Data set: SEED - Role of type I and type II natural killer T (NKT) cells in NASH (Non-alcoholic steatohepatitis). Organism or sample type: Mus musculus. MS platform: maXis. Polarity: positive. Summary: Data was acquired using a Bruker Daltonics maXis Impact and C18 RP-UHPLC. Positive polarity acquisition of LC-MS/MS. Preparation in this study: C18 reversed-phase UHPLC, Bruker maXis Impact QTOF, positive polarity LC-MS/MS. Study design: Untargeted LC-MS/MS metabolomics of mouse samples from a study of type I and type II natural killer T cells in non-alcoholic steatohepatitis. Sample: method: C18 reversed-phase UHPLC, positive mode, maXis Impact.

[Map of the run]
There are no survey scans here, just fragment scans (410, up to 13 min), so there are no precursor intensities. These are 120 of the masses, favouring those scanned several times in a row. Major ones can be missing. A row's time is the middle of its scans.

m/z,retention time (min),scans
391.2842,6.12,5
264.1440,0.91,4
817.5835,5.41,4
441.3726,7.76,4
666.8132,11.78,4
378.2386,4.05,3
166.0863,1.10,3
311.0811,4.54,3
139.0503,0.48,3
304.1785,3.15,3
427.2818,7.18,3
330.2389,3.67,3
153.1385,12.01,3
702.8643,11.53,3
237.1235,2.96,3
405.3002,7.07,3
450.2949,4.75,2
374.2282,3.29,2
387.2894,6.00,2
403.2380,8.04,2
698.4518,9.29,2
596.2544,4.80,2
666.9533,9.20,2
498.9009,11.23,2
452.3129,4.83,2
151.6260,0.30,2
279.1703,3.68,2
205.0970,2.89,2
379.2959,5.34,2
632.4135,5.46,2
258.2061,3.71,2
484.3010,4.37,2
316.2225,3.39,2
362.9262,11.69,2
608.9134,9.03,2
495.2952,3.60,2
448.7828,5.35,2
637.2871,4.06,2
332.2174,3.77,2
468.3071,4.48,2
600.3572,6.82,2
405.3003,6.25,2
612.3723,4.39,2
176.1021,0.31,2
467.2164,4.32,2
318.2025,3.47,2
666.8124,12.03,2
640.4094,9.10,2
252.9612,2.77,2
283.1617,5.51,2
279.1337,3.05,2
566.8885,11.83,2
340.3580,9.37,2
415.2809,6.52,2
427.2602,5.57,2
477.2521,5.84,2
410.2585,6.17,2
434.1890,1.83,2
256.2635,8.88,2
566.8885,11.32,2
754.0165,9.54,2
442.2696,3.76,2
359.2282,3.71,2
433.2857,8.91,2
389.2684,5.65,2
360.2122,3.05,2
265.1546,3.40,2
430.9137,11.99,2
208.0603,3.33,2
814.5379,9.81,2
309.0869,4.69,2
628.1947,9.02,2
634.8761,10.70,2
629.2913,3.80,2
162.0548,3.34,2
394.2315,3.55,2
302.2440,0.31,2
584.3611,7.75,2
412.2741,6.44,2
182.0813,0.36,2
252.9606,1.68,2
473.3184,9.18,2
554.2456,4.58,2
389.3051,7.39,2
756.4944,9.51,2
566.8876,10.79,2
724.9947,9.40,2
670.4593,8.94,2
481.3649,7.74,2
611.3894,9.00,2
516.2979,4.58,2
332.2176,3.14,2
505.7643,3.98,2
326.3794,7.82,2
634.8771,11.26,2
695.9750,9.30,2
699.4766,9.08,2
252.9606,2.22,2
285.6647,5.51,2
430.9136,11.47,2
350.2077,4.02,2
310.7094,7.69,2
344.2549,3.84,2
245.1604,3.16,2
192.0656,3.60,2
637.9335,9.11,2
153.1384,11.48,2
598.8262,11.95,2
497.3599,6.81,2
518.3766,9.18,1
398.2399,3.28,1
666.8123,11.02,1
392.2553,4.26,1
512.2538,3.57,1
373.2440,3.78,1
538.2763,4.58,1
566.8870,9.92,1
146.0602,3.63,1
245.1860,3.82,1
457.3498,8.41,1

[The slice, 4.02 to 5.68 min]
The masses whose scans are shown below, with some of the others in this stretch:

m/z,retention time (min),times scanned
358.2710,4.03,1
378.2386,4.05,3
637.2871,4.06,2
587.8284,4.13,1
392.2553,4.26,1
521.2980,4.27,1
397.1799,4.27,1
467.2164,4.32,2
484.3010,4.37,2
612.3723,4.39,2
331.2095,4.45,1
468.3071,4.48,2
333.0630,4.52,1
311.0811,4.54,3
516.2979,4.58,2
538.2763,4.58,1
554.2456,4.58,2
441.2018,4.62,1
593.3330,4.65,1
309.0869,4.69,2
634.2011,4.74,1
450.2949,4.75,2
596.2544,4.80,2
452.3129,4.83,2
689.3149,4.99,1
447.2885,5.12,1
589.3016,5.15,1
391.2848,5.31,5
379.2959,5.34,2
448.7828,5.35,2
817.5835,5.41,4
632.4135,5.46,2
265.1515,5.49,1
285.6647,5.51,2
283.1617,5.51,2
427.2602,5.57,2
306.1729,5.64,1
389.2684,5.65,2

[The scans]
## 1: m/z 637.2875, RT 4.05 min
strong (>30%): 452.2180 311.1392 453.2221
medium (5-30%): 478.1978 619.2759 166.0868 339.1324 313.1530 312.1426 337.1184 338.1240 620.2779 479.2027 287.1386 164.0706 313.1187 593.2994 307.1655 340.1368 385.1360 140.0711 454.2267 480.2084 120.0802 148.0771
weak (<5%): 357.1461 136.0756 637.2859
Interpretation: Likely formula C33H40N4O9 ([M+H]+, ion C33H41N4O9+). (p = 0.94).
Chance of each structure for C33H40N4O9 [M+H]+: CC1=C(CCC(=O)O)C(=Cc2[nH]c(CC3NC(=O)C(C(O)CO)=C3C)c(C)c2CCC(=O)O)N=C1C=C1NC(=O)C(C)=C1CCO (in silico) 6%; Cc1c(C=O)[nH]c(Cc2[nH]c3c(c2C)C(=O)C(C(=O)O)C3c2[nH]c(CC3NC(=O)C(CO)C3C)c(C)c2CCC(=O)O)c1CCO (in silico) 4%; something else 90%
Peaks: m/z 637.2859 C33H41N4O9+ precursor; m/z 619.2759 C33H39N4O8+ (H2O lost); m/z 593.2994 C32H41N4O7+ (CO2 lost); m/z 478.1978 C26H28N3O6+; m/z 452.2180 C25H30N3O5+; m/z 385.1360 C15H21N4O8+; m/z 357.1461 C19H21N2O5+; m/z 339.1324 C16H21NO7+•; m/z 338.1240 C16H20NO7+; m/z 337.1184 C19H17N2O4+; m/z 313.1530 C15H23NO6+•; m/z 313.1187 C17H17N2O4+; m/z 311.1392 C18H19N2O3+; m/z 307.1655 C16H23N2O4+; m/z 287.1386 C16H19N2O3+; m/z 166.0868 C9H12NO2+; m/z 164.0706 C9H10NO2+; m/z 140.0711 C7H10NO2+; m/z 136.0756 C8H10NO+; m/z 120.0802 C8H10N+

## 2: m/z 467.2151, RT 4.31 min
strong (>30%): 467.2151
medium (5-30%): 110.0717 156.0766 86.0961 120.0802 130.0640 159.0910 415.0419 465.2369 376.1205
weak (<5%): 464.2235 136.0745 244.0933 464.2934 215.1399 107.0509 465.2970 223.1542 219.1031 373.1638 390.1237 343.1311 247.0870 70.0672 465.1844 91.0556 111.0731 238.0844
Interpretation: [M+Na]+ of C24H32N2O6; best candidate, uncertain: JBIR-94, COc1cc(CCC(=O)NCCCCNC(=O)CCc2ccc(O)c(OC)c2)ccc1O. This ion alone may not settle the call. (p = 0.61).
Peaks: m/z 467.2151 C24H32N2NaO6+ precursor; m/z 247.0870 C16H11N2O+; m/z 244.0933 C11H16O6+•; m/z 238.0844 C13H13NNaO2+; m/z 223.1542 C10H23O5+; m/z 159.0910 C10H11N2+; m/z 120.0802 C8H10N+; m/z 86.0961 C5H12N+

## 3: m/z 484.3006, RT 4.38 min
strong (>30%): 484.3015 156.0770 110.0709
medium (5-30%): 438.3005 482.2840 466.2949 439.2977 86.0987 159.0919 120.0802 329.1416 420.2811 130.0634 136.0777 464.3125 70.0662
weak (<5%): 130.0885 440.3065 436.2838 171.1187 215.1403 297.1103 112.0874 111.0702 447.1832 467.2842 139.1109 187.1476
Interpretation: Fragments with one fitting formula: 159.0919 C10H11N2+, 156.0770 C6H10N3O2+, 120.0802 C8H10N+, 110.0709 C5H8N3+. Possible markers: 159.0919 (tryptophan immonium), 120.0802 (phenylalanine immonium), 110.0709 (histidine immonium).

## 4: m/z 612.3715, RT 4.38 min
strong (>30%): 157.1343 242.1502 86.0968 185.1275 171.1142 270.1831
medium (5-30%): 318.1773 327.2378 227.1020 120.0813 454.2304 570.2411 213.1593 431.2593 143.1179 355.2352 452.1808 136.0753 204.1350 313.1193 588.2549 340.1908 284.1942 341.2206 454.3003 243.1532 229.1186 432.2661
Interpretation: Fragments with one fitting formula: 157.1343 C8H17N2O+, 143.1179 C7H15N2O+, 120.0813 C8H10N+, 86.0968 C5H12N+. Possible markers: 120.0813 (phenylalanine immonium), 86.0968 (leucine or isoleucine immonium).

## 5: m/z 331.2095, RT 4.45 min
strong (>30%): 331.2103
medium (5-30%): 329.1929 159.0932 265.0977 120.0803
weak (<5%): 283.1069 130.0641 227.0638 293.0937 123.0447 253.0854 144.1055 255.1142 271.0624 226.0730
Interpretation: Fragments with one fitting formula: 123.0447 C7H7O2+, 120.0803 C8H10N+. Possible markers: 120.0803 (phenylalanine immonium).

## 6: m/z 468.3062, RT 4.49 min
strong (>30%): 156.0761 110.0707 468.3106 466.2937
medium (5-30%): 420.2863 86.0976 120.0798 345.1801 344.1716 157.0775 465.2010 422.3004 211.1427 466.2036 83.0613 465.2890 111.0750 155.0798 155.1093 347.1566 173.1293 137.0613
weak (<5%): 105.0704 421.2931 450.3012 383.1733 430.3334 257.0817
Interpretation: Fragments with one fitting formula: 156.0761 C6H10N3O2+, 110.0707 C5H8N3+. Possible markers: 110.0707 (histidine immonium).

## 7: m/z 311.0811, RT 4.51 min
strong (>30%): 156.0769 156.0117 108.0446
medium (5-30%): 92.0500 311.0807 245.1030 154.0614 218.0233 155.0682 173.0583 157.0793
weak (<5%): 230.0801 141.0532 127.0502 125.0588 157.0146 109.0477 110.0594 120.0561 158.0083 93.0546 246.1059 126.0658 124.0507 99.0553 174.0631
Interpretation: Likely Sulfadimethoxine, COc1cc(NS(=O)(=O)c2ccc(N)cc2)nc(OC)n1 (C12H14N4O4S, [M+H]+). (p = 0.79).
Chance of each structure for C12H14N4O4S [M+H]+: Sulfadimethoxine, COc1cc(NS(=O)(=O)c2ccc(N)cc2)nc(OC)n1 79%; sulphamoprine, COc1cc(OC)nc(NS(=O)(=O)c2ccc(N)cc2)n1 9%; Sulfadoxine, COc1ncnc(NS(=O)(=O)c2ccc(N)cc2)c1OC 5%; something else 7%
Peaks: m/z 311.0807 C12H15N4O4S+ precursor; m/z 245.1030 C12H13N4O2+ (H2O2S lost); m/z 218.0233 C6H8N3O4S+ (piece *S(=O)(=O)Nc1cc(OC)nc(OC)n1); m/z 156.0769 C6H10N3O2+ (piece *Nc1cc(OC)nc(OC)n1); m/z 156.0117 C6H6NO2S+ (piece *S(=O)(=O)c1ccc(N)cc1); m/z 154.0614 C6H8N3O2+ (piece *Nc1cc(OC)nc(OC)n1); m/z 108.0446 C6H6NO+; m/z 92.0500 C6H6N+ (piece *c1ccc(N)cc1)

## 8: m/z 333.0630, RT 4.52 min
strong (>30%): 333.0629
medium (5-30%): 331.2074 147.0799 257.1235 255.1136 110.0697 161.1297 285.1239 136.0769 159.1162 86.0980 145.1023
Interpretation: Appears at about the same time as scan 7, and the two masses fit one molecule, C12H14N4O4S, as [M+H]+ there and [M+Na]+ here. So this ion is probably C12H14N4NaO4S+.

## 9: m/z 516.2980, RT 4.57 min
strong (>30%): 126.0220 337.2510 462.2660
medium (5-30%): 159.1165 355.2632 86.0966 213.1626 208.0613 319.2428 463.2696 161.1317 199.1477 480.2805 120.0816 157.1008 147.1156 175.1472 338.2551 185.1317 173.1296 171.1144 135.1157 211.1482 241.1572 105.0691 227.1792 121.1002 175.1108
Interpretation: Likely formula C26H45NO7S ([M+H]+, ion C26H46NO7S+). (p = 0.95).
Peaks: m/z 462.2660 C26H40NO4S+ (3 H2O lost); m/z 355.2632 C24H35O2+; m/z 319.2428 C24H31+; m/z 227.1792 C17H23+; m/z 211.1482 C16H19+; m/z 208.0613 C10H10NO4+; m/z 199.1477 C15H19+; m/z 185.1317 C14H17+; m/z 175.1472 C13H19+; m/z 161.1317 C12H17+; m/z 159.1165 C12H15+; m/z 157.1008 C12H13+; m/z 126.0220 C2H8NO3S+; m/z 120.0816 C8H10N+; m/z 105.0691 C8H9+; m/z 86.0966 C5H12N+

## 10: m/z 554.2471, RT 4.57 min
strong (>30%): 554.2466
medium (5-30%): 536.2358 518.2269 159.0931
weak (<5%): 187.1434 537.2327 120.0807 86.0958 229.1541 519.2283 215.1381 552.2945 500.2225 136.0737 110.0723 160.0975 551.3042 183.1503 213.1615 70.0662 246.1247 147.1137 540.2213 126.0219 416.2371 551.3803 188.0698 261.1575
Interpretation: Mass differences fit H2O to 536.2358, 2 H2O to 518.2269. Fragments with one fitting formula: 120.0807 C8H10N+, 86.0958 C5H12N+. Possible markers: 120.0807 (phenylalanine immonium).

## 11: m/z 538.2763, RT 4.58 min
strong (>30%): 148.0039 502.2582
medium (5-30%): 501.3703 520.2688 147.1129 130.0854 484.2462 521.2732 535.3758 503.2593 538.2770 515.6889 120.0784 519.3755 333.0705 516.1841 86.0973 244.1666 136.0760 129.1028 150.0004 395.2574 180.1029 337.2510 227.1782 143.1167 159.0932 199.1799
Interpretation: Mass differences fit 3 H2O to 484.2462. Fragments with one fitting formula: 147.1129 C6H15N2O2+, 136.0760 C8H10NO+, 129.1028 C6H13N2O+.

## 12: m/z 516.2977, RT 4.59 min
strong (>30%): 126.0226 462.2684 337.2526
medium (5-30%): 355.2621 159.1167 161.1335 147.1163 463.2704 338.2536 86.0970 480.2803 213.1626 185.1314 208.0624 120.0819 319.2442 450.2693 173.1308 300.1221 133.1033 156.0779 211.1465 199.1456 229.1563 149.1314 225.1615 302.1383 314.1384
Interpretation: Likely formula C26H45NO7S ([M+H]+, ion C26H46NO7S+). (p = 0.96).
Peaks: m/z 480.2803 C26H42NO5S+ (2 H2O lost); m/z 462.2684 C26H40NO4S+ (3 H2O lost); m/z 450.2693 C25H40NO4S+; m/z 355.2621 C24H35O2+; m/z 337.2526 C24H33O+; m/z 319.2442 C21H35S+; m/z 161.1335 C12H17+; m/z 159.1167 C12H15+; m/z 147.1163 C11H15+; m/z 126.0226 C2H8NO3S+; m/z 86.0970 C5H12N+

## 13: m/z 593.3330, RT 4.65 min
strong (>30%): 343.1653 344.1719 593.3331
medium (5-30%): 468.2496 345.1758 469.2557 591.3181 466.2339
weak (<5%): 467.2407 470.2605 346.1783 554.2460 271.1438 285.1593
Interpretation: Likely formula C33H44N4O6 ([M+H]+, ion C33H45N4O6+). (p = 0.88).
Chance of each structure for C33H44N4O6 [M+H]+: CCC1=C(C)C(=O)NC1CC1=NC(=Cc2[nH]c(CC3NC(=O)C(CC)C3C)c(C)c2CCC(=O)O)C(CCC(=O)O)=C1C (in silico) 12%; CCC=C(C)C(Cc1[nH]c(C=C2N=C(CC3NC(=O)C(C)=C3CC)C(C)=C2CCC(=O)O)c(CCC(=O)O)c1C)NC=O 4%; something else 84%
Peaks: m/z 593.3331 C33H45N4O6+ precursor; m/z 469.2557 C26H35N3O5+•; m/z 468.2496 C26H34N3O5+; m/z 466.2339 C26H32N3O5+; m/z 344.1719 C19H24N2O4+•; m/z 343.1653 C19H23N2O4+

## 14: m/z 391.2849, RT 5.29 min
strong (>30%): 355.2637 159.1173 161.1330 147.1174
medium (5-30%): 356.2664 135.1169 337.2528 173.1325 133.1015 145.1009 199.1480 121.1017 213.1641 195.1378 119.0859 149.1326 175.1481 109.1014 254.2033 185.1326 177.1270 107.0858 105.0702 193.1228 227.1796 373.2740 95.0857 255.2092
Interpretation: Likely formula C24H38O4 ([M+H]+, ion C24H39O4+). (p = 0.81).
Chance of each structure: CC(CCC(=O)O)C1CCC2C3CC(=O)C4CC(O)CCC4(C)C3CCC12C as [M+H]+ 16%; 3beta,7beta-Dihydroxychol-5-en-24-oic Acid, CC(CCC(=O)O)C1CCC2C3C(O)C=C4CC(O)CCC4(C)C3CCC12C as [M+H]+ 6%; Muricholic acid, CC(CCC(=O)O)C1CCC2C3C(O)C(O)C4CC(O)CCC4(C)C3CCC12C as [M+H-H2O]+ 4%; 12alpha-hydroxy-3-oxo-5beta-cholan-24-oate, CC(CCC(=O)O)C1CCC2C3CCC4CC(=O)CCC4(C)C3CC(O)C12C as [M+H]+ 4%; something else 70%
Peaks: m/z 373.2740 C24H37O3+ (H2O lost); m/z 355.2637 C24H35O2+ (2 H2O lost); m/z 337.2528 C24H33O+ (3 H2O lost); m/z 254.2033 C19H26+•; m/z 227.1796 C17H23+; m/z 213.1641 C16H21+; m/z 199.1480 C15H19+; m/z 195.1378 C12H19O2+; m/z 193.1228 C12H17O2+; m/z 185.1326 C14H17+; m/z 177.1270 C12H17O+; m/z 175.1481 C13H19+; m/z 173.1325 C13H17+; m/z 161.1330 C12H17+; m/z 159.1173 C12H15+; m/z 149.1326 C11H17+; m/z 147.1174 C11H15+; m/z 145.1009 C11H13+; m/z 135.1169 C10H15+; m/z 133.1015 C10H13+; m/z 121.1017 C9H13+; m/z 119.0859 C9H11+; m/z 109.1014 C8H13+; m/z 107.0858 C8H11+; m/z 105.0702 C8H9+; m/z 95.0857 C7H11+

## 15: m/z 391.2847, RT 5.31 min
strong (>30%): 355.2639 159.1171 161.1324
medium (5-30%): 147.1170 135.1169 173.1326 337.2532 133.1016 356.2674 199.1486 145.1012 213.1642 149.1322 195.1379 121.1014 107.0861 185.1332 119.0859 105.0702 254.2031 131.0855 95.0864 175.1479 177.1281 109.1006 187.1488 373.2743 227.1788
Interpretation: Likely formula C24H38O4 ([M+H]+, ion C24H39O4+). (p = 0.81). Likely class: Steroids and steroid derivatives.
Chance of each structure: CC(CCC(=O)O)C1CCC2C3CC(=O)C4CC(O)CCC4(C)C3CCC12C as [M+H]+ 16%; 3beta,7beta-Dihydroxychol-5-en-24-oic Acid, CC(CCC(=O)O)C1CCC2C3C(O)C=C4CC(O)CCC4(C)C3CCC12C as [M+H]+ 6%; Muricholic acid, CC(CCC(=O)O)C1CCC2C3C(O)C(O)C4CC(O)CCC4(C)C3CCC12C as [M+H-H2O]+ 4%; 12alpha-hydroxy-3-oxo-5beta-cholan-24-oate, CC(CCC(=O)O)C1CCC2C3CCC4CC(=O)CCC4(C)C3CC(O)C12C as [M+H]+ 4%; something else 70%
Peaks: m/z 373.2743 C24H37O3+ (H2O lost); m/z 355.2639 C24H35O2+ (2 H2O lost); m/z 337.2532 C24H33O+ (3 H2O lost); m/z 254.2031 C19H26+•; m/z 227.1788 C17H23+; m/z 213.1642 C16H21+; m/z 199.1486 C15H19+; m/z 195.1379 C12H19O2+; m/z 187.1488 C14H19+; m/z 185.1332 C14H17+; m/z 177.1281 C12H17O+; m/z 175.1479 C13H19+; m/z 173.1326 C13H17+; m/z 161.1324 C12H17+; m/z 159.1171 C12H15+; m/z 149.1322 C11H17+; m/z 147.1170 C11H15+; m/z 145.1012 C11H13+; m/z 135.1169 C10H15+; m/z 133.1016 C10H13+; m/z 131.0855 C10H11+; m/z 121.1014 C9H13+; m/z 119.0859 C9H11+; m/z 109.1006 C8H13+; m/z 107.0861 C8H11+; m/z 105.0702 C8H9+; m/z 95.0864 C7H11+

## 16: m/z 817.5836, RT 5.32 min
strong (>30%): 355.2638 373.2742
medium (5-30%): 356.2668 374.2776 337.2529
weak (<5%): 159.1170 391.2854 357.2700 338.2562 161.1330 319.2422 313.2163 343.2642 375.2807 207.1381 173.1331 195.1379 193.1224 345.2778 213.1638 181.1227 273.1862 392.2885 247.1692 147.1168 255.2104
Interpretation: The ion is C48H81O10+. (p = 1.00).
Peaks: m/z 373.2742 C24H37O3+; m/z 355.2638 C24H35O2+; m/z 337.2529 C24H33O+; m/z 159.1170 C12H15+

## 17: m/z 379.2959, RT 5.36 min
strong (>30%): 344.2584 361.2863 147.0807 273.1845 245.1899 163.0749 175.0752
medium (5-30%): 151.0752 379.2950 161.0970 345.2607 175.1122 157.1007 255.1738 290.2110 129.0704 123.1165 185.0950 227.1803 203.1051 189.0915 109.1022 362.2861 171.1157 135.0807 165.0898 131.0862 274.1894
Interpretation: Best ion formula, uncertain: C22H39N2O3+. (p = 0.54).
Peaks: m/z 379.2950 C22H39N2O3+ precursor; m/z 361.2863 C22H37N2O2+ (H2O lost); m/z 344.2584 C22H34NO2+ (H2O + NH3 lost); m/z 290.2110 C18H28NO2+ (C4H11NO lost); m/z 245.1899 C17H25O+; m/z 189.0915 C12H13O2+; m/z 175.1122 C12H15O+; m/z 175.0752 C11H11O2+; m/z 163.0749 C10H11O2+; m/z 161.0970 C11H13O+; m/z 157.1007 C12H13+; m/z 151.0752 C9H11O2+; m/z 147.0807 C10H11O+; m/z 135.0807 C9H11O+; m/z 131.0862 C10H11+; m/z 129.0704 C10H9+; m/z 123.1165 C9H15+; m/z 109.1022 C8H13+

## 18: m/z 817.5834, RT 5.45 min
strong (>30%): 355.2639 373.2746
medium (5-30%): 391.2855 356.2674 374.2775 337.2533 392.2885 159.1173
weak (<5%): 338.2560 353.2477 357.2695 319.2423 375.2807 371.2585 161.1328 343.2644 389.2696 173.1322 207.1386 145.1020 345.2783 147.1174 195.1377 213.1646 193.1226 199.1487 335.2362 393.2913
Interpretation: The ion is C48H81O10+. (p = 1.00).
Peaks: m/z 391.2855 C24H39O4+; m/z 373.2746 C24H37O3+; m/z 355.2639 C24H35O2+; m/z 353.2477 C24H33O2+; m/z 337.2533 C24H33O+; m/z 159.1173 C12H15+

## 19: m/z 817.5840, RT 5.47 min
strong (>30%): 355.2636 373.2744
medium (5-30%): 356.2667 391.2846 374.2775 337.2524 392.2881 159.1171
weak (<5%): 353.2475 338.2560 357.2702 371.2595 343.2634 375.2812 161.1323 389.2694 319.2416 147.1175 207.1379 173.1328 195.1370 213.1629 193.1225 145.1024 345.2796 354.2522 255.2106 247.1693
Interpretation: The ion is C48H81O10+. (p = 1.00).
Peaks: m/z 391.2846 C24H39O4+; m/z 373.2744 C24H37O3+; m/z 355.2636 C24H35O2+; m/z 337.2524 C24H33O+; m/z 159.1171 C12H15+

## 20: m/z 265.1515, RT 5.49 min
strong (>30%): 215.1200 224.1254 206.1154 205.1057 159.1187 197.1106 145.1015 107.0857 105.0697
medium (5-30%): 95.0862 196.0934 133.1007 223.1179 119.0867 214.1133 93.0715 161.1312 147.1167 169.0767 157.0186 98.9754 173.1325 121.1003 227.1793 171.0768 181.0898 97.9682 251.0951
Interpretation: Fragments with one fitting formula: 171.0768 C7H11N2O3+, 107.0857 C8H11+, 95.0862 C7H11+.

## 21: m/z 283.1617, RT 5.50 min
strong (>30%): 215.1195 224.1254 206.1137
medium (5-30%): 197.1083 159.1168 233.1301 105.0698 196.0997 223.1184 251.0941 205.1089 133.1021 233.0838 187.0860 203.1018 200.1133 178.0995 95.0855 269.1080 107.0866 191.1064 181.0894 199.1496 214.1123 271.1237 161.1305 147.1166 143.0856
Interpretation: Fragments with one fitting formula: 95.0855 C7H11+.

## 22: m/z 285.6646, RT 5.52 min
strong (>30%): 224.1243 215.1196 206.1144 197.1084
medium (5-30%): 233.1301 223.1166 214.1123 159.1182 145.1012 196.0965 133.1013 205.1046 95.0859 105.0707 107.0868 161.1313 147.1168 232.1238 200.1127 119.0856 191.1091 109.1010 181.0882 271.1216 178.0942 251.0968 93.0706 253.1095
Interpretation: Not annotated.

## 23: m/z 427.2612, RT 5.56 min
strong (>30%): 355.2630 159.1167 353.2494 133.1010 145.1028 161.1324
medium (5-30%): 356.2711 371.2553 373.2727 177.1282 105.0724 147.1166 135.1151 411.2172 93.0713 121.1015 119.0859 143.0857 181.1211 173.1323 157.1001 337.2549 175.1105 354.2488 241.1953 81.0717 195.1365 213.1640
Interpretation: Fragments with one fitting formula: 173.1323 C13H17+, 161.1324 C12H17+, 159.1167 C12H15+, 147.1166 C11H15+, 143.0857 C11H11+, 133.1010 C10H13+, 121.1015 C9H13+, 119.0859 C9H11+.

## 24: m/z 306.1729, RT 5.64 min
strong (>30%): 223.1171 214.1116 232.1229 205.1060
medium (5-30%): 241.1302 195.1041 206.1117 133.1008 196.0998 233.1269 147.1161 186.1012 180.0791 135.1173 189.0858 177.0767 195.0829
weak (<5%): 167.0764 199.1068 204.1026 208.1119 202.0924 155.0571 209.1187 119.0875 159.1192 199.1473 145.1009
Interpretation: Fragments with one fitting formula: 135.1173 C10H15+, 133.1008 C10H13+.

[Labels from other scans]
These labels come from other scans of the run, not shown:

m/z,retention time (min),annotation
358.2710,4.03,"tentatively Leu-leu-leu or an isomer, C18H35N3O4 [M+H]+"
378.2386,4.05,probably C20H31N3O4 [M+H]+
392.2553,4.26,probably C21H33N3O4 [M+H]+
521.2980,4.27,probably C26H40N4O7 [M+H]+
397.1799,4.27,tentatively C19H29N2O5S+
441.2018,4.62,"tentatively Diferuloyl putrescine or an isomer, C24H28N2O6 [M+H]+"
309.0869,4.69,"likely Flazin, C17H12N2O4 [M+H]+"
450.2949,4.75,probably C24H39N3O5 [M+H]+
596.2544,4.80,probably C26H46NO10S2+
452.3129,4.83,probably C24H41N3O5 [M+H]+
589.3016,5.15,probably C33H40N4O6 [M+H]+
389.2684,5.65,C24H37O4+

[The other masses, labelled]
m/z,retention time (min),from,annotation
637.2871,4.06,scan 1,probably C33H40N4O9 [M+H]+
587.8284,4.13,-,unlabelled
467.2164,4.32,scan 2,"tentatively JBIR-94, C24H32N2O6 [M+Na]+"
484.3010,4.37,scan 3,unlabelled
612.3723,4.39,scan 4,unlabelled
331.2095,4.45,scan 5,unlabelled
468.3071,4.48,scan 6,unlabelled
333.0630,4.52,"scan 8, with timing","probably [M+Na]+ of the molecule that gives 311.0811 (likely Sulfadimethoxine), often an added standard"
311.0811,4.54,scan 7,"likely Sulfadimethoxine, C12H14N4O4S [M+H]+, often an added standard"
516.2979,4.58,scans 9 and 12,probably C26H45NO7S [M+H]+
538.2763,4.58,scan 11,unlabelled
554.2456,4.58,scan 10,unlabelled
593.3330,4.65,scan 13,probably C33H44N4O6 [M+H]+
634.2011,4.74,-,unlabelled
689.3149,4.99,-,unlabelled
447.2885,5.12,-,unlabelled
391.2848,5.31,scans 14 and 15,probably C24H38O4 [M+H]+
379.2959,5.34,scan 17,tentatively C22H39N2O3+
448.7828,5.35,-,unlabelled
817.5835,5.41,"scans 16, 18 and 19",C48H81O10+
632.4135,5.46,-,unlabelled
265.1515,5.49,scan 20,unlabelled
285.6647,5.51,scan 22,unlabelled
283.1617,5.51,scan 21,unlabelled
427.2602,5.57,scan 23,unlabelled
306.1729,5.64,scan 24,unlabelled

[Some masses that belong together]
- At 4.54 min, 2 masses probably come from one molecule, likely Sulfadimethoxine (C12H14N4O4S), often an added standard: 311.0811 [M+H]+ and 333.0630 [M+Na]+.